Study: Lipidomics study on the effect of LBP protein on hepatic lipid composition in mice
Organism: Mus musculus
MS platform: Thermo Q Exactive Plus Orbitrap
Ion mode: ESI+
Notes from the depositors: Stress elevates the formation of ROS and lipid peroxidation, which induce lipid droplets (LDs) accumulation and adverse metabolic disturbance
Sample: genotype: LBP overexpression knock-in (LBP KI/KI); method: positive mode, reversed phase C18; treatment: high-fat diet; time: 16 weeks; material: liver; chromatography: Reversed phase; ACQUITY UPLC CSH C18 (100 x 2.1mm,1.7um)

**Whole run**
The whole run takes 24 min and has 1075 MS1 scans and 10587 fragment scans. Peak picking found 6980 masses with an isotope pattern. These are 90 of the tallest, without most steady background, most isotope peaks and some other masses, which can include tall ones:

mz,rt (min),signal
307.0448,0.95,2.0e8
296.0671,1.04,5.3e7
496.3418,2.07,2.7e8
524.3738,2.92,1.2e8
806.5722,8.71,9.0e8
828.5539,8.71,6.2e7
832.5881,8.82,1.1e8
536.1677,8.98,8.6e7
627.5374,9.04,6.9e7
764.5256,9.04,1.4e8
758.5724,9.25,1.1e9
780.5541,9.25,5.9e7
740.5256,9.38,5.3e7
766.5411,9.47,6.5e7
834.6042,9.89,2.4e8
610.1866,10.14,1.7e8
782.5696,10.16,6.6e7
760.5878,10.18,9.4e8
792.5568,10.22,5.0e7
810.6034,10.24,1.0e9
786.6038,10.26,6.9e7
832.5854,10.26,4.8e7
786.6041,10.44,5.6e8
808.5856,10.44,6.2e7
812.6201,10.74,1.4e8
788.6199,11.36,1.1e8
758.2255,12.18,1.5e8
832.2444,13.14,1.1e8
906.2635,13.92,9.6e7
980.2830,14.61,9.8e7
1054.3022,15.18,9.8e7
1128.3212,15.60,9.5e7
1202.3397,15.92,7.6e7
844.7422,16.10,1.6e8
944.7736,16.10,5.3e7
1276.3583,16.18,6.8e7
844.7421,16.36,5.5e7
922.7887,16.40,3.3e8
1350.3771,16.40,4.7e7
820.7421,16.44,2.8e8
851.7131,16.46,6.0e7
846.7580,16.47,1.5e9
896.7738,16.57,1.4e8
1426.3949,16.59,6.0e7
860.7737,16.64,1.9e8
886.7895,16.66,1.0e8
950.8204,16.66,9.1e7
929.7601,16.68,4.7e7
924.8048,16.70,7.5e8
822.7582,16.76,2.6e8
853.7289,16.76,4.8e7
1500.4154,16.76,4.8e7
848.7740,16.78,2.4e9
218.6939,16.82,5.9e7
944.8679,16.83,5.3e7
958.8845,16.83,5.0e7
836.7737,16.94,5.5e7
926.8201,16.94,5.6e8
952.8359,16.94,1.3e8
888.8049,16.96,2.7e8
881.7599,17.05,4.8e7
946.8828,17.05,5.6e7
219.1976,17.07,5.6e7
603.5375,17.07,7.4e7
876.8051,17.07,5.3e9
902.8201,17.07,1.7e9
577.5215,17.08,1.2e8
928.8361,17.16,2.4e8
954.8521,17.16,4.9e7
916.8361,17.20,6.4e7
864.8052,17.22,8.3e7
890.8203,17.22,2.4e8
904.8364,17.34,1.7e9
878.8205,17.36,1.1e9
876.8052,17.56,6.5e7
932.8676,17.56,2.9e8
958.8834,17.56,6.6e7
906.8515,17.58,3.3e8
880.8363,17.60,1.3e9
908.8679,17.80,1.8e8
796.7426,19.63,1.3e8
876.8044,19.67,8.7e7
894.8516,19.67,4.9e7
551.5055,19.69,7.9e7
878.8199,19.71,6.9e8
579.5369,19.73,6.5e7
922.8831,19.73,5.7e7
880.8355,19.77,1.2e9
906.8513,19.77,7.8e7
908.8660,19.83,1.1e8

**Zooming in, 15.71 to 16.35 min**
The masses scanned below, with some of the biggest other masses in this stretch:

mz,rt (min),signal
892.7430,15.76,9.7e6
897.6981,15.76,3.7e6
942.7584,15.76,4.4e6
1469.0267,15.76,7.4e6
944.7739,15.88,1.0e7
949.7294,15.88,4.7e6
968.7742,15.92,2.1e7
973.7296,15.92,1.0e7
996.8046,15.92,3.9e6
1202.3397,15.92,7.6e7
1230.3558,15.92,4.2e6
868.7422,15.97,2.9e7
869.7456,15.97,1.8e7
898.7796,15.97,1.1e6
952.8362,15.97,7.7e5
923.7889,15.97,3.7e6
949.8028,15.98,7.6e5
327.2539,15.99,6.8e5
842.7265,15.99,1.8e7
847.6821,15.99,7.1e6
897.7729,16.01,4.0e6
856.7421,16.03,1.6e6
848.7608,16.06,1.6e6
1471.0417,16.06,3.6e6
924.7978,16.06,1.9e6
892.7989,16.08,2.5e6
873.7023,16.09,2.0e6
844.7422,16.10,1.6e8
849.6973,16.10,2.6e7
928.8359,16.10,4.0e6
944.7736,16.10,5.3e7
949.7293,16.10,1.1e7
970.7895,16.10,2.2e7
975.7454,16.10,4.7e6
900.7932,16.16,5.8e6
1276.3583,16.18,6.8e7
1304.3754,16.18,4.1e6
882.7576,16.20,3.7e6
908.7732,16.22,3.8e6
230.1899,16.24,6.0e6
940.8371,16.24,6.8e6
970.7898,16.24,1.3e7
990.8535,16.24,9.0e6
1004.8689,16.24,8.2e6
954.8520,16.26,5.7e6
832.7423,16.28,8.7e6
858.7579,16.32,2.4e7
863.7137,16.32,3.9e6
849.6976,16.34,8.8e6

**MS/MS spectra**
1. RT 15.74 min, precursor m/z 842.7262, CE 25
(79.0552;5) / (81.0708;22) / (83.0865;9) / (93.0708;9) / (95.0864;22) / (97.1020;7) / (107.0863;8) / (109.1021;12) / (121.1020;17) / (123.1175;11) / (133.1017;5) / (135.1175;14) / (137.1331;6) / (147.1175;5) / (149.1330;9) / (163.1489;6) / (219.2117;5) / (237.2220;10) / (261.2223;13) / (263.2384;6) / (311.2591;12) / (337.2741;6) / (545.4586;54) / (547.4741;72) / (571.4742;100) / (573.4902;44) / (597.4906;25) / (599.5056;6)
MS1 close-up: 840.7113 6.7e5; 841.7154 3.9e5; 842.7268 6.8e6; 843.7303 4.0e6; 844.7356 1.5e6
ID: Level 3: TG 50:5 | C53H92O6 | [M+NH4]+.
Assigned peaks: m/z 79.0552 C6H7+; m/z 81.0708 C6H9+; m/z 83.0865 C6H11+; m/z 93.0708 C7H9+; m/z 95.0864 C7H11+; m/z 97.1020 C7H13+; m/z 107.0863 C8H11+; m/z 109.1021 C8H13+; m/z 121.1020 C9H13+; m/z 123.1175 C9H15+; m/z 133.1017 C10H13+; m/z 135.1175 C10H15+; m/z 137.1331 C10H17+; m/z 147.1175 C11H15+; m/z 149.1330 C11H17+; m/z 163.1489 C12H19+; m/z 219.2117 C16H27+; m/z 261.2223 C18H29O+; m/z 263.2384 C18H31O+; m/z 573.4902 C37H65O4+; m/z 597.4906 C39H65O4+

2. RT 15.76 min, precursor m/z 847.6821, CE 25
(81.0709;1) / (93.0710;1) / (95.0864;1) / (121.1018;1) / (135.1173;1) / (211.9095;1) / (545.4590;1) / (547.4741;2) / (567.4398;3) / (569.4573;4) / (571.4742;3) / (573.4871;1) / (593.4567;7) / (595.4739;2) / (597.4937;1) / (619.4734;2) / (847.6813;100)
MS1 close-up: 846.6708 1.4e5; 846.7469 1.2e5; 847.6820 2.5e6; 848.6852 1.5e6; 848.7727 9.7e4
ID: Elutes with scan 1, and the two masses fit one molecule, C53H92O6, as [M+NH4]+ there and [M+Na]+ here. So this ion is probably C53H92NaO6+.
Assigned peaks: m/z 81.0709 C6H9+; m/z 93.0710 C7H9+; m/z 95.0864 C7H11+; m/z 121.1018 C9H13+; m/z 135.1173 C10H15+; m/z 547.4741 C33H64NaO4+; m/z 569.4573 C35H62NaO4+; m/z 571.4742 C35H64NaO4+; m/z 593.4567 C37H62NaO4+; m/z 595.4739 C37H64NaO4+; m/z 597.4937 C39H65O4+; m/z 619.4734 C39H64NaO4+; m/z 847.6813 C53H92NaO6+ precursor

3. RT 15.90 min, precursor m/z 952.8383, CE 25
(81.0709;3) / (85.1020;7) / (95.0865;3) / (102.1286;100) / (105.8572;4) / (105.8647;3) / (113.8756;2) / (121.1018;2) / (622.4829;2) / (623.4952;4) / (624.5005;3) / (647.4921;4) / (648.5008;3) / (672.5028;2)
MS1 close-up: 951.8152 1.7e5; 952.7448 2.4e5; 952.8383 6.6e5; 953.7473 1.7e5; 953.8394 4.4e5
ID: Ion formula C61H110NO6+; adduct and structure open. (p = 0.91).
Assigned peaks: m/z 85.1020 C6H13+

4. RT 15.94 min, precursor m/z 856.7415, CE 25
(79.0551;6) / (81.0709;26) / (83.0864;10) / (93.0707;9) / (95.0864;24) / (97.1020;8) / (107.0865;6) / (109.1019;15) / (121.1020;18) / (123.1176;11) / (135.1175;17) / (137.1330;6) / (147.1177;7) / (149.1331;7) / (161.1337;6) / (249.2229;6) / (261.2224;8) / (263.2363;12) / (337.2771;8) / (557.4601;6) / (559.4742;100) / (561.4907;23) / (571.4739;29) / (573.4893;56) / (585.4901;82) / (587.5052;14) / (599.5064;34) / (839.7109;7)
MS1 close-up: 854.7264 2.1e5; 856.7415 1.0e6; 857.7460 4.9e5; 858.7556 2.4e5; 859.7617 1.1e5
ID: triacylglycerol; TG 51:5; C54H94O6; [M+NH4]+.
Assigned peaks: m/z 79.0551 C6H7+; m/z 81.0709 C6H9+; m/z 83.0864 C6H11+; m/z 93.0707 C7H9+; m/z 95.0864 C7H11+; m/z 97.1020 C7H13+; m/z 107.0865 C8H11+; m/z 109.1019 C8H13+; m/z 121.1020 C9H13+; m/z 123.1176 C9H15+; m/z 135.1175 C10H15+; m/z 137.1330 C10H17+; m/z 147.1177 C11H15+; m/z 149.1331 C11H17+; m/z 161.1337 C12H17+; m/z 249.2229 C17H29O+; m/z 261.2224 C18H29O+; m/z 337.2771 C21H37O3+; m/z 557.4601 C36H61O4+; m/z 561.4907 C36H65O4+; m/z 585.4901 C38H65O4+; m/z 599.5064 C39H67O4+

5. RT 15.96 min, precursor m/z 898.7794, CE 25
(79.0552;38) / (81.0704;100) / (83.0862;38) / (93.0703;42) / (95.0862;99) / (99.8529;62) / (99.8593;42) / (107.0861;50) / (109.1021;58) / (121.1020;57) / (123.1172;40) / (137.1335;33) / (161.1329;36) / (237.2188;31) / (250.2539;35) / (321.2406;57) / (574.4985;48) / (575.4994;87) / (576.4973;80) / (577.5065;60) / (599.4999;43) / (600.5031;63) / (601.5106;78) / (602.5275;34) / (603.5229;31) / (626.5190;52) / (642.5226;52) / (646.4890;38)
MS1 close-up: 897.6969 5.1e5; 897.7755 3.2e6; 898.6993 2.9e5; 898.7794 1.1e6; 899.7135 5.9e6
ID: Ion formula C57H102NO6+; adduct and structure open. The selected precursor is its M+2 isotope peak.

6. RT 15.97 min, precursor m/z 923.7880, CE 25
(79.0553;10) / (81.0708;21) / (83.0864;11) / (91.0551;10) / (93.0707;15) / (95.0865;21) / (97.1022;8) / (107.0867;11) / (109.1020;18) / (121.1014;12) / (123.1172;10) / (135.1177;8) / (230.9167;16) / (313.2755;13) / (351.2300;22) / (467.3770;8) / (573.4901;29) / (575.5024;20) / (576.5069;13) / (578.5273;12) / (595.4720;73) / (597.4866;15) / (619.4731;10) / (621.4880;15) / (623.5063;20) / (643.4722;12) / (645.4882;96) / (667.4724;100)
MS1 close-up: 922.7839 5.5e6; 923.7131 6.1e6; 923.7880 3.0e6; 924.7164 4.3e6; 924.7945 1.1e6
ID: Best ion formula, uncertain: C58H103N2O6+. This ion alone may not settle the call. (p = 0.68) The spectrum may be mixed.
Assigned peaks: m/z 79.0553 C6H7+; m/z 81.0708 C6H9+; m/z 83.0864 C6H11+; m/z 91.0551 C7H7+; m/z 93.0707 C7H9+; m/z 95.0865 C7H11+; m/z 97.1022 C7H13+; m/z 107.0867 C8H11+; m/z 109.1020 C8H13+; m/z 121.1014 C9H13+; m/z 123.1172 C9H15+; m/z 135.1177 C10H15+; m/z 313.2755 C19H37O3+; m/z 351.2300 C19H31N2O4+; m/z 467.3770 C28H51O5+; m/z 575.5024 C32H67N2O6+; m/z 576.5069 C39H64N2O+•; m/z 595.4720 C34H63N2O6+; m/z 597.4866 C34H65N2O6+; m/z 619.4731 C36H63N2O6+; m/z 621.4880 C36H65N2O6+; m/z 643.4722 C38H63N2O6+; m/z 645.4882 C38H65N2O6+

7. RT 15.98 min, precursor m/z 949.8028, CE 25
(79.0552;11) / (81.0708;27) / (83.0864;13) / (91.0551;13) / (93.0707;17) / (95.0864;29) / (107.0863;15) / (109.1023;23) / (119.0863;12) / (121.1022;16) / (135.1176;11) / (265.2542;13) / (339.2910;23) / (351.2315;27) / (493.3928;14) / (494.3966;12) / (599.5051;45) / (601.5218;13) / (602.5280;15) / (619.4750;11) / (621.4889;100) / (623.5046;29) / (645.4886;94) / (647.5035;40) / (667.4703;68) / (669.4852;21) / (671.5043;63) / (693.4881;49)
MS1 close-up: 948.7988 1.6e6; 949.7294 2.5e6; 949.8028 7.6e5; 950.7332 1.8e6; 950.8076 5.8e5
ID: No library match. No confident formula. Low-mass fragments fit 135.1176 C10H15+, 121.1022 C9H13+, 119.0863 C9H11+, 109.1023 C8H13+, 107.0863 C8H11+, 95.0864 C7H11+, 93.0707 C7H9+, 91.0551 C7H7+, 83.0864 C6H11+, 81.0708 C6H9+, 79.0552 C6H7+. The spectrum may be mixed.

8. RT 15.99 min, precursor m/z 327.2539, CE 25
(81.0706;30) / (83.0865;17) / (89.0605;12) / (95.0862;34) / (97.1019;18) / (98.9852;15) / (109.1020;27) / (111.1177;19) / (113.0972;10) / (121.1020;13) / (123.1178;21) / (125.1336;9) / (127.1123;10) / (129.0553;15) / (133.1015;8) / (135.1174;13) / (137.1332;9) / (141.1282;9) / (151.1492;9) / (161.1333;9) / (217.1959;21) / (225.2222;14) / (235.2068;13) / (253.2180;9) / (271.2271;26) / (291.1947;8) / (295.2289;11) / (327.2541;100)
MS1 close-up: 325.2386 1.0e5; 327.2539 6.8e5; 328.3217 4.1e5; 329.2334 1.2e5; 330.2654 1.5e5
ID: Ion formula C19H35O4+; adduct and structure open. (p = 0.98).
Assigned peaks: m/z 81.0706 C6H9+; m/z 83.0865 C6H11+; m/z 95.0862 C7H11+; m/z 97.1019 C7H13+; m/z 109.1020 C8H13+; m/z 111.1177 C8H15+; m/z 113.0972 C7H13O+; m/z 121.1020 C9H13+; m/z 123.1178 C9H15+; m/z 125.1336 C9H17+; m/z 127.1123 C8H15O+; m/z 129.0553 C6H9O3+; m/z 133.1015 C10H13+; m/z 135.1174 C10H15+; m/z 137.1332 C10H17+; m/z 141.1282 C9H17O+; m/z 151.1492 C11H19+; m/z 161.1333 C12H17+; m/z 217.1959 C16H25+; m/z 225.2222 C15H29O+; m/z 235.2068 C16H27O+; m/z 253.2180 C16H29O2+; m/z 295.2289 C18H31O3+; m/z 327.2541 C19H35O4+ precursor

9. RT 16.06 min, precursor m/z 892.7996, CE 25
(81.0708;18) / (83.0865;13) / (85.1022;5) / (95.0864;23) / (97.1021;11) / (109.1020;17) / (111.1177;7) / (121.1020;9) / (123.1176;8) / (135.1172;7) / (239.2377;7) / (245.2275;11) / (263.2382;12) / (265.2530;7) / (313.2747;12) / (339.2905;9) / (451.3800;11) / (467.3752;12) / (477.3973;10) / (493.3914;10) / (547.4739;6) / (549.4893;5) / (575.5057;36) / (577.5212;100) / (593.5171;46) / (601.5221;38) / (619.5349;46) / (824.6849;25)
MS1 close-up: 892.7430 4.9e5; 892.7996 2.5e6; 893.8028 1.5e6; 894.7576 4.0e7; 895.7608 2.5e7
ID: Ion formula C55H106NO7+; adduct and structure open. (p = 0.97). Likely class: Glycerolipids.
Assigned peaks: m/z 81.0708 C6H9+; m/z 83.0865 C6H11+; m/z 85.1022 C6H13+; m/z 95.0864 C7H11+; m/z 97.1021 C7H13+; m/z 109.1020 C8H13+; m/z 111.1177 C8H15+; m/z 121.1020 C9H13+; m/z 123.1176 C9H15+; m/z 135.1172 C10H15+; m/z 245.2275 C18H29+; m/z 263.2382 C18H31O+; m/z 451.3800 C28H51O4+; m/z 467.3752 C28H51O5+; m/z 477.3973 C30H53O4+; m/z 493.3914 C30H53O5+; m/z 575.5057 C37H67O4+; m/z 593.5171 C37H69O5+; m/z 619.5349 C39H71O5+

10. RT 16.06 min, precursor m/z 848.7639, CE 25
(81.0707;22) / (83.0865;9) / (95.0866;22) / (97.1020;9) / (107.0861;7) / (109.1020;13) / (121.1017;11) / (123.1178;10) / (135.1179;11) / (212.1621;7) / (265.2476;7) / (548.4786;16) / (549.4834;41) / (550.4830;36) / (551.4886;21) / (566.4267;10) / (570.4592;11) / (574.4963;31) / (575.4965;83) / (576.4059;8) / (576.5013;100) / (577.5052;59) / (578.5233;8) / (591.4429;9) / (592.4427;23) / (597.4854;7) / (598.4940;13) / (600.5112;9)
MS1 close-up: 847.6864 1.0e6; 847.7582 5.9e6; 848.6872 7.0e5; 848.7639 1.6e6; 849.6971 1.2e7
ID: Ion formula C53H100NO6+; adduct and structure open. The selected precursor is its M+2 isotope peak.

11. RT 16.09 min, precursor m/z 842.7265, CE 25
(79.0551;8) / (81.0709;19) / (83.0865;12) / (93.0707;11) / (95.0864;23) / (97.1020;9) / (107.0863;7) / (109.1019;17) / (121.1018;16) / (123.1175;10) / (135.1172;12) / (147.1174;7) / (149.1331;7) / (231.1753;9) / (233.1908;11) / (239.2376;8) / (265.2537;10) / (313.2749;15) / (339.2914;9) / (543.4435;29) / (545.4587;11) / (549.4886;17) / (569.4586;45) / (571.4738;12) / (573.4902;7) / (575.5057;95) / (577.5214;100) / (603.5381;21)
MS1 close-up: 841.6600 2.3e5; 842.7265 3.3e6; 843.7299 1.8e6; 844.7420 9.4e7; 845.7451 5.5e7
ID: triacylglycerol; TG 50:5; C53H92O6; [M+NH4]+.
Assigned peaks: m/z 79.0551 C6H7+; m/z 81.0709 C6H9+; m/z 83.0865 C6H11+; m/z 93.0707 C7H9+; m/z 95.0864 C7H11+; m/z 97.1020 C7H13+; m/z 107.0863 C8H11+; m/z 109.1019 C8H13+; m/z 121.1018 C9H13+; m/z 123.1175 C9H15+; m/z 135.1172 C10H15+; m/z 147.1174 C11H15+; m/z 149.1331 C11H17+; m/z 231.1753 C16H23O+; m/z 265.2537 C18H33O+; m/z 339.2914 C21H39O3+; m/z 543.4435 C35H59O4+; m/z 545.4587 C35H61O4+; m/z 573.4902 C37H65O4+; m/z 575.5057 C37H67O4+; m/z 577.5214 C37H69O4+; m/z 603.5381 C39H71O4+

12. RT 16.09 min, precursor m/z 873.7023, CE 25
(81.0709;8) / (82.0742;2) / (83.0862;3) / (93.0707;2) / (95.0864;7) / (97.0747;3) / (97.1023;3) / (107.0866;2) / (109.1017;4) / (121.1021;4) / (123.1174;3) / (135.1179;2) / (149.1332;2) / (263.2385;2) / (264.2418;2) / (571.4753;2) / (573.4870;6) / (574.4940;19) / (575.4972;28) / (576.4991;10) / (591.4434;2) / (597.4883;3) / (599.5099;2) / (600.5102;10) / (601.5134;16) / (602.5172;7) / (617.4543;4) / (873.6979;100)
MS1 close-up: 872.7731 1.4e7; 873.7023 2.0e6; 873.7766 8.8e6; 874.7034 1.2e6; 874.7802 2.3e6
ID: Ion formula C55H94NaO6+; adduct and structure open. A better scan would help confirm this. The spectrum may be mixed.

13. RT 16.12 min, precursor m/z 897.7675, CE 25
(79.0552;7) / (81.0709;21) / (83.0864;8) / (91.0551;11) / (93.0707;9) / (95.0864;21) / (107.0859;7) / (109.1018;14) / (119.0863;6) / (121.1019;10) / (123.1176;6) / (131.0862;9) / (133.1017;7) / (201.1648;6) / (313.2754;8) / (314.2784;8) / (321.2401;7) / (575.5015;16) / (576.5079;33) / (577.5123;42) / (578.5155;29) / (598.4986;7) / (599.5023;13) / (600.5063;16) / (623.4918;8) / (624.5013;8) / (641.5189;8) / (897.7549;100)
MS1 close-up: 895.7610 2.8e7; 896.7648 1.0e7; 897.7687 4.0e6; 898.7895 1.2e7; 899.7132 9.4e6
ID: Best ion formula, uncertain: C56H101N2O6+. This ion alone may not settle the call. (p = 0.85).
Assigned peaks: m/z 79.0552 C6H7+; m/z 81.0709 C6H9+; m/z 83.0864 C6H11+; m/z 91.0551 C7H7+; m/z 93.0707 C7H9+; m/z 95.0864 C7H11+; m/z 107.0859 C8H11+; m/z 109.1018 C8H13+; m/z 119.0863 C9H11+; m/z 121.1019 C9H13+; m/z 123.1176 C9H15+; m/z 131.0862 C10H11+; m/z 133.1017 C10H13+; m/z 201.1648 C15H21+; m/z 313.2754 C19H37O3+; m/z 321.2401 C15H33N2O5+; m/z 576.5079 C39H64N2O+•; m/z 577.5123 C39H65N2O+; m/z 599.5023 C34H67N2O6+; m/z 624.5013 C40H66NO4+; m/z 641.5189 C41H69O5+

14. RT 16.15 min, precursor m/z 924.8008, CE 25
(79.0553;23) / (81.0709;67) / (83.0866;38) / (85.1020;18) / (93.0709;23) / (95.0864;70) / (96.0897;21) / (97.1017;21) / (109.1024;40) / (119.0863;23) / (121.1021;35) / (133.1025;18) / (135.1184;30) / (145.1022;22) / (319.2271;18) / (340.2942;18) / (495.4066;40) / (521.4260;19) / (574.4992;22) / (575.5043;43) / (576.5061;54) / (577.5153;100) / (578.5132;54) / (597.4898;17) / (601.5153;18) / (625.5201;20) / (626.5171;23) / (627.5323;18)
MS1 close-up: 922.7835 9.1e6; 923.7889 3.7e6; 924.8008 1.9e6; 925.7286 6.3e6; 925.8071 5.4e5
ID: Best ion formula, uncertain: C59H106NO6+. A better scan would help confirm this. (p = 0.78).
Assigned peaks: m/z 79.0553 C6H7+; m/z 81.0709 C6H9+; m/z 83.0866 C6H11+; m/z 85.1020 C6H13+; m/z 93.0709 C7H9+; m/z 95.0864 C7H11+; m/z 97.1017 C7H13+; m/z 109.1024 C8H13+; m/z 119.0863 C9H11+; m/z 121.1021 C9H13+; m/z 133.1025 C10H13+; m/z 135.1184 C10H15+; m/z 145.1022 C11H13+; m/z 495.4066 C30H55O5+; m/z 521.4260 C32H57O5+; m/z 574.4992 C37H66O4+•; m/z 626.5171 C40H68NO4+

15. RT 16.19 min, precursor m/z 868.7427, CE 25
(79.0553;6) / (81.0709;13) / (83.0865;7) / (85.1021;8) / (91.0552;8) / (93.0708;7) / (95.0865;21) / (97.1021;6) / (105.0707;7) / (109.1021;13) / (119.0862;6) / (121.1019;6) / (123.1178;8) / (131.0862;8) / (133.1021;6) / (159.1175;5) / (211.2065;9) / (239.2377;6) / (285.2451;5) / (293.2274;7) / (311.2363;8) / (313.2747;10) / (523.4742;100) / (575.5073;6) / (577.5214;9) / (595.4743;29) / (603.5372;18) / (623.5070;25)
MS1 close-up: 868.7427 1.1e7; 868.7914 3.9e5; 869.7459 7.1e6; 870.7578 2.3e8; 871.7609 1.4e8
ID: [M+NH4]+ of TG 52:6, C55H94O6 (rule-based lipid annotation).
Assigned peaks: m/z 79.0553 C6H7+; m/z 81.0709 C6H9+; m/z 83.0865 C6H11+; m/z 85.1021 C6H13+; m/z 91.0552 C7H7+; m/z 93.0708 C7H9+; m/z 95.0865 C7H11+; m/z 97.1021 C7H13+; m/z 105.0707 C8H9+; m/z 109.1021 C8H13+; m/z 119.0862 C9H11+; m/z 121.1019 C9H13+; m/z 123.1178 C9H15+; m/z 131.0862 C10H11+; m/z 133.1021 C10H13+; m/z 159.1175 C12H15+; m/z 211.2065 C14H27O+; m/z 285.2451 C17H33O3+; m/z 523.4742 C33H63O4+; m/z 575.5073 C37H67O4+; m/z 577.5214 C37H69O4+; m/z 603.5372 C39H71O4+; m/z 623.5070 C41H67O4+

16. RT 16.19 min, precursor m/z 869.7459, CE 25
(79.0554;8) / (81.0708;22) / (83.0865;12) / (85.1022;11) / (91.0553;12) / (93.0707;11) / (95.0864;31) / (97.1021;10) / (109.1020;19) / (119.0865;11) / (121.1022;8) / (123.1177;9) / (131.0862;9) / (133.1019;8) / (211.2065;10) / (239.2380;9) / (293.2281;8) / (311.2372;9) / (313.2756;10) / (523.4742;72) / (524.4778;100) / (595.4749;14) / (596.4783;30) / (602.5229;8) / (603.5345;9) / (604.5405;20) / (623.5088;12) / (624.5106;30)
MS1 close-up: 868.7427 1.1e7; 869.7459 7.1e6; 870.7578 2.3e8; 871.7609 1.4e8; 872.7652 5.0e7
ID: Ion formula C55H98NO6+; adduct and structure open. (p = 0.98) Likely class: Glycerolipids. The selected precursor is its M+1 isotope peak.

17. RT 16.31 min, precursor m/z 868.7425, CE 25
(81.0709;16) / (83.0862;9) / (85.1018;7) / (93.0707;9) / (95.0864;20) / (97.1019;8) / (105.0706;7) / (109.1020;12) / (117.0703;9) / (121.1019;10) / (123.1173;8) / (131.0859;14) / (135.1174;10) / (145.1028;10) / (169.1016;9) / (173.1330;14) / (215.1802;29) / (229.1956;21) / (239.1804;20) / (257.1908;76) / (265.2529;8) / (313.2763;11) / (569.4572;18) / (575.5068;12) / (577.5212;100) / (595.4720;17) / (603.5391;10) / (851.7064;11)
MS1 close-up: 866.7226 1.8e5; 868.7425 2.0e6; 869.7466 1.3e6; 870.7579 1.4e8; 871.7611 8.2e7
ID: Ion formula C55H98NO6+; adduct and structure open.

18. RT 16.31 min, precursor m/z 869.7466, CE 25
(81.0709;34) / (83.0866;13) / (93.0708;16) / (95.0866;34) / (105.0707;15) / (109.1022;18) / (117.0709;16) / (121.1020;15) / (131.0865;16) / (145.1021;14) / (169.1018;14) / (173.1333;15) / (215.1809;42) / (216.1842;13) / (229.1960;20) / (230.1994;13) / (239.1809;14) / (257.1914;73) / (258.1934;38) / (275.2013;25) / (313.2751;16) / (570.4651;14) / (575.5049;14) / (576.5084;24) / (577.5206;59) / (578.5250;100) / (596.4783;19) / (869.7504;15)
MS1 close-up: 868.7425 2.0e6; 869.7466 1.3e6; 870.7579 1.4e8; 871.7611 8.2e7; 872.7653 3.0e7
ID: Ion formula C55H98NO6+; adduct and structure open. (p = 0.95) Likely class: Glycerolipids. The selected precursor is its M+1 isotope peak.

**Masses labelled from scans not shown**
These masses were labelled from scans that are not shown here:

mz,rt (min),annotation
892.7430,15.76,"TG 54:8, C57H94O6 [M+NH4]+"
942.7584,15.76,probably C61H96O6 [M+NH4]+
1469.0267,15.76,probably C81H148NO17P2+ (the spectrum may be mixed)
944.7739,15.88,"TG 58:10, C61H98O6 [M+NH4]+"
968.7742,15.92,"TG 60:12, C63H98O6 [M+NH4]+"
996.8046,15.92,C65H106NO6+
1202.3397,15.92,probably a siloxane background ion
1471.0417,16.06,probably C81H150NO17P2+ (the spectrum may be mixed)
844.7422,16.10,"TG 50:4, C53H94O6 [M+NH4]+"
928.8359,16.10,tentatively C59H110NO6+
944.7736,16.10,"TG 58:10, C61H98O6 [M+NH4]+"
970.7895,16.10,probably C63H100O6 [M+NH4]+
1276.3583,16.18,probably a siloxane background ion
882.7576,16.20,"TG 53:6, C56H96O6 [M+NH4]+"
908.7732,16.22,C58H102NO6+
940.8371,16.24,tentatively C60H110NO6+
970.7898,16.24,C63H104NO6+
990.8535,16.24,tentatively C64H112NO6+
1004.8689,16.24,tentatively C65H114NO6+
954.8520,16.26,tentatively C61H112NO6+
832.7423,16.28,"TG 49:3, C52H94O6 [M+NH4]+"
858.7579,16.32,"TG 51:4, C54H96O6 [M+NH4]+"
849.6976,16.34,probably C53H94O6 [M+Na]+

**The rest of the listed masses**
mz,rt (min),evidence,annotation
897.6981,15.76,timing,probably [M+Na]+ of the molecule that gives 892.7430 (TG 54:8)
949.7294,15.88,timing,probably [M+Na]+ of the molecule that gives 944.7739 (TG 58:10)
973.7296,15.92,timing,probably [M+Na]+ of the molecule that gives 968.7742 (TG 60:12)
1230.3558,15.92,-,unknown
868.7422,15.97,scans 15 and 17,"TG 52:6, C55H94O6 [M+NH4]+"
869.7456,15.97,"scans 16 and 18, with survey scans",probably an isotope peak of 868.7422
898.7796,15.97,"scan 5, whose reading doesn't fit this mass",unknown
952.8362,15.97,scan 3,C61H110NO6+
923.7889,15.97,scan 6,tentatively C58H103N2O6+ (the spectrum may be mixed)
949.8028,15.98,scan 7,unknown
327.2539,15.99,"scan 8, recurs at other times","C19H35O4+ (perhaps background, or a peak's tail)"
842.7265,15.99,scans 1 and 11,"TG 50:5, C53H92O6 [M+NH4]+"
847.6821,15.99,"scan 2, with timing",probably [M+Na]+ of the molecule that gives 842.7265 (TG 50:5)
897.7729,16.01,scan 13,tentatively C56H101N2O6+
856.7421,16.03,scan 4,"TG 51:5, C54H94O6 [M+NH4]+"
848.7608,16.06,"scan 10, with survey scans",probably an isotope peak of 844.7422
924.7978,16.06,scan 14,tentatively C59H106NO6+
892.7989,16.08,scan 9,C55H106NO7+
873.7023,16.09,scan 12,probably C55H94NaO6+ (the spectrum may be mixed)
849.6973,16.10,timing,probably [M+Na]+ of the molecule that gives 844.7422 (TG 50:4)
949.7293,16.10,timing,probably [M+Na]+ of the molecule that gives 944.7736 (TG 58:10)
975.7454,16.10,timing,probably [M+Na]+ of the molecule that gives 970.7895 (C63H100O6)
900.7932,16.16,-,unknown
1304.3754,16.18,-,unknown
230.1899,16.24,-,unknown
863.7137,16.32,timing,probably [M+Na]+ of the molecule that gives 858.7579 (TG 51:4)

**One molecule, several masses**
- At 15.76 min, 2 masses probably come from one molecule, TG 54:8 (C57H94O6): 892.7430 [M+NH4]+ and 897.6981 [M+Na]+.
- At 15.88 min, 2 masses probably come from one molecule, TG 58:10 (C61H98O6): 944.7739 [M+NH4]+ and 949.7294 [M+Na]+.
- At 15.92 min, 2 masses probably come from one molecule, TG 60:12 (C63H98O6): 968.7742 [M+NH4]+ and 973.7296 [M+Na]+.
- At 15.99 min, 2 masses probably come from one molecule, TG 50:5 (C53H92O6): 842.7265 [M+NH4]+ and 847.6821 [M+Na]+.
- At 16.10 min, 2 masses probably come from one molecule, TG 50:4 (C53H94O6): 844.7422 [M+NH4]+ and 849.6973 [M+Na]+.
- At 16.10 min, 2 masses probably come from one molecule, TG 58:10 (C61H98O6): 944.7736 [M+NH4]+ and 949.7293 [M+Na]+.
- At 16.10 min, 2 masses probably come from one molecule, C63H100O6: 970.7895 [M+NH4]+ and 975.7454 [M+Na]+.
- At 16.32 min, 2 masses probably come from one molecule, TG 51:4 (C54H96O6): 858.7579 [M+NH4]+ and 863.7137 [M+Na]+.